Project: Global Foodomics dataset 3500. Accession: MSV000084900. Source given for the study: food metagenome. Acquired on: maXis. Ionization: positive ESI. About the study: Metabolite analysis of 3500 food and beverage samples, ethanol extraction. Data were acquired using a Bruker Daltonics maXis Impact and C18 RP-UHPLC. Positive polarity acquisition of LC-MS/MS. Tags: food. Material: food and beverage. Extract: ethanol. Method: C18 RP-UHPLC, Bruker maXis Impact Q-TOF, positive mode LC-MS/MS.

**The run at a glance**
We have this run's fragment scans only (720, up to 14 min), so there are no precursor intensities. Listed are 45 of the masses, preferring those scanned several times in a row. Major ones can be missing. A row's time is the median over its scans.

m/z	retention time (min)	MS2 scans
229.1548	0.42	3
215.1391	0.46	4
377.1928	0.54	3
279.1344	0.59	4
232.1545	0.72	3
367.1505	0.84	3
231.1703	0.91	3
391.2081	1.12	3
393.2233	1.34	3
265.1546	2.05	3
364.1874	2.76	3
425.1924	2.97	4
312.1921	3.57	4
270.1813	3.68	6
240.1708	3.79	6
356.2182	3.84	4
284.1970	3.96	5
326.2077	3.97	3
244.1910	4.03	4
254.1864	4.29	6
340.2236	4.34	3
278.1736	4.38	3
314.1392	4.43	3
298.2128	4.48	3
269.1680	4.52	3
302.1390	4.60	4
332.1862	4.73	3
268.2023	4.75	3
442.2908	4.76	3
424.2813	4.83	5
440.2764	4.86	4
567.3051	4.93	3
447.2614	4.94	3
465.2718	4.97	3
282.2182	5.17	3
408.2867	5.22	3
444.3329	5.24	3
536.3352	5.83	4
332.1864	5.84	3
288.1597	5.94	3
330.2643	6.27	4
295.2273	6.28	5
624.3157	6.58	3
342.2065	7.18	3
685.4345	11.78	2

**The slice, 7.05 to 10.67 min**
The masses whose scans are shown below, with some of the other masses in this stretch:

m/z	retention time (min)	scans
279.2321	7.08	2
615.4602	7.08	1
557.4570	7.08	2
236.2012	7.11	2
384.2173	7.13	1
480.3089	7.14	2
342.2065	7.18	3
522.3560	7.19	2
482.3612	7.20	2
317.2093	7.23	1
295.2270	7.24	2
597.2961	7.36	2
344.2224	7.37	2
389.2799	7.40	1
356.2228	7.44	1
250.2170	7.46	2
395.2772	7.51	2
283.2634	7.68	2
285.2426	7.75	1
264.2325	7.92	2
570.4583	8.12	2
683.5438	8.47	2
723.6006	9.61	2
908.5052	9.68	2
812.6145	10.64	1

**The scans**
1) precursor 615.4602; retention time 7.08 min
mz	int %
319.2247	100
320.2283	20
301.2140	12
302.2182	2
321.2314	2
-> Composition C36H64NaO6+; not identified further. Confidence 0.96. Likely class: Fatty Acyls.
Peaks:
- 319.2247: C18H32NaO3+
- 301.2140: C18H30NaO2+

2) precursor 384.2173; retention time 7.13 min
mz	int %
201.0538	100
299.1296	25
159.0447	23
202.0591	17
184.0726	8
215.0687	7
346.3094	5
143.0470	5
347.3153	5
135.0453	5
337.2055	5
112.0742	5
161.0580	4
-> Ion formula probably C23H30NO4+. Confidence 0.79.
Peaks:
- 201.0538: C12H9O3+
- 159.0447: C10H7O2+

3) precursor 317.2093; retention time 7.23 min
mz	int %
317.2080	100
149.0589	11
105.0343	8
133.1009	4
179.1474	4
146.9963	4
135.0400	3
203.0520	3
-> Composition C18H30NaO3+; not identified further. This ion alone may not settle the call. Confidence 0.98.
Peaks:
- 317.2080: C18H30NaO3+ precursor
- 149.0589: C9H9O2+
- 133.1009: C10H13+
- 105.0343: C7H5O+

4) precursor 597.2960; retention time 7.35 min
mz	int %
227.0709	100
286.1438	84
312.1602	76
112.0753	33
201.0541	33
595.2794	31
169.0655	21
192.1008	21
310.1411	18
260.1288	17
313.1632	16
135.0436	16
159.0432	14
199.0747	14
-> Likely formula C36H40N2O6 ([M+H]+, ion C36H41N2O6+). Confidence 0.98. Likely class: Benzodioxoles.
Peaks:
- 312.1602: C19H22NO3+
- 310.1411: C16H22O6+•
- 286.1438: C17H20NO3+
- 260.1288: C15H18NO3+
- 227.0709: C14H11O3+
- 201.0541: C12H9O3+
- 199.0747: C13H11O2+
- 192.1008: C11H14NO2+
- 169.0655: C12H9O+
- 159.0432: C10H7O2+
- 135.0436: C8H7O2+
- 112.0753: C6H10NO+
Candidates for C36H40N2O6 [M+H]+, with the chance of each:
- 7% O=C(C1C=CC(C=Cc2ccc3c(c2)OCO3)C(C=Cc2ccc3c(c2)OCO3)C1C(=O)N1CCCCC1)N1CCCCC1
- 5% Pipercyclobutanamide B, O=C(C=CC1C(C=CC=Cc2ccc3c(c2)OCO3)C(C(=O)N2CCCCC2)C1c1ccc2c(c1)OCO2)N1CCCCC1
- 4% O=C(C=CC1C(C=Cc2ccc3c(c2)OCO3)C(C=Cc2ccc3c(c2)OCO3)C1C(=O)N1CCCCC1)N1CCCCC1
- 4% O=C(C=CC1C(C=Cc2ccc3c(c2)OCO3)C(C=CC(=O)N2CCCCC2)C1c1ccc2c(c1)OCO2)N1CCCCC1 (in silico)
- 80% something else

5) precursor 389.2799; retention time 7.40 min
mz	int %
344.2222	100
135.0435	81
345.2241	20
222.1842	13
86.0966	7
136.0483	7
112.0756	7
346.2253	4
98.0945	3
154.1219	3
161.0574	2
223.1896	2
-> Likely formula C23H33NO3 ([M+NH4]+, ion C23H37N2O3+). Confidence 0.90. Likely class: Benzodioxoles.
Peaks:
- 344.2222: C21H30NO3+ (loss of C2H7N)
- 222.1842: C14H24NO+
- 135.0435: C8H7O2+
- 112.0756: C6H10NO+
- 86.0966: C5H12N+
Candidates for C23H33NO3 [M+NH4]+, with the chance of each:
- 21% 11-(1,3-benzodioxol-5-yl)-1-piperidin-1-ylundec-10-en-1-one, O=C(CCCCCCCCC=Cc1ccc2c(c1)OCO2)N1CCCCC1 (in silico)
- 79% something else

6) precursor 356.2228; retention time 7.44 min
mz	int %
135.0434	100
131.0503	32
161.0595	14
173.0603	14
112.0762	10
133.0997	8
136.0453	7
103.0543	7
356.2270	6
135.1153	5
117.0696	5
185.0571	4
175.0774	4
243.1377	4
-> Composition C22H30NO3+; not identified further. Confidence 1.00. Likely class: Benzodioxoles.
Peaks:
- 243.1377: C16H19O2+
- 173.0603: C11H9O2+
- 161.0595: C10H9O2+
- 135.0434: C8H7O2+
- 117.0696: C9H9+
- 112.0762: C6H10NO+
- 103.0543: C8H7+

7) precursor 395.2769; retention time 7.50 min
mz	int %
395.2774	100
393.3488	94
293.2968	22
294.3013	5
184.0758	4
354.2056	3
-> Composition C21H40NaO5+; not identified further. This ion alone may not settle the call. Some main peaks are unassigned, so the spectrum may be mixed.

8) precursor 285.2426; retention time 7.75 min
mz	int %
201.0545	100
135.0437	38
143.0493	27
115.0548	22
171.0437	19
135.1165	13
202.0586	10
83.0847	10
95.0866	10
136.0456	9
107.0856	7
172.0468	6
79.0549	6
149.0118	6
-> No confident formula. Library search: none.

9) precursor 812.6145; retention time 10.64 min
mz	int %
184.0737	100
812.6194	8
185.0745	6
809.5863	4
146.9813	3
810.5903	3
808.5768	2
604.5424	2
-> Likely formula C46H86NO8P ([M+H]+, ion C46H87NO8P+). Confidence 0.87. Likely class: Glycerophospholipids. This scan alone may not settle the call.
Peaks:
- 812.6194: C46H87NO8P+ precursor
- 184.0737: C5H15NO4P+

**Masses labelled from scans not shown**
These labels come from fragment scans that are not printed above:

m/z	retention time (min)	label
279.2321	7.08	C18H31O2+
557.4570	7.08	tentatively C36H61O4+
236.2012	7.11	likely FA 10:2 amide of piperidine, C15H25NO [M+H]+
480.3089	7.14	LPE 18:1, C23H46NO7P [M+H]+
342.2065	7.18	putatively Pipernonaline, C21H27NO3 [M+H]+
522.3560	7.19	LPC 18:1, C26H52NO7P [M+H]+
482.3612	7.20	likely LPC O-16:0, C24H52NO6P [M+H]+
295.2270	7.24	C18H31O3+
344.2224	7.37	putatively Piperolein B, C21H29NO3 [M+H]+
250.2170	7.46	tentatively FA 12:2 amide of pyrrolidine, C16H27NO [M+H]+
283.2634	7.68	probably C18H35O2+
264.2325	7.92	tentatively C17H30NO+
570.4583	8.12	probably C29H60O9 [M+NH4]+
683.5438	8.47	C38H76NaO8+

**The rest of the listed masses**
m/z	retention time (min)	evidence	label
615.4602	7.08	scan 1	C36H64NaO6+
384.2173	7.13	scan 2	tentatively C23H30NO4+
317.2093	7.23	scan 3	probably C18H30NaO3+
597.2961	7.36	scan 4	probably C36H40N2O6 [M+H]+
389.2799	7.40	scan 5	probably C23H33NO3 [M+NH4]+
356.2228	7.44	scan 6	C22H30NO3+
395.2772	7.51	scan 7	probably C21H40NaO5+ (the spectrum may be mixed)
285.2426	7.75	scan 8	unknown
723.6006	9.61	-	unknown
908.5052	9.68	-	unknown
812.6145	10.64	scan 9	probably C46H86NO8P [M+H]+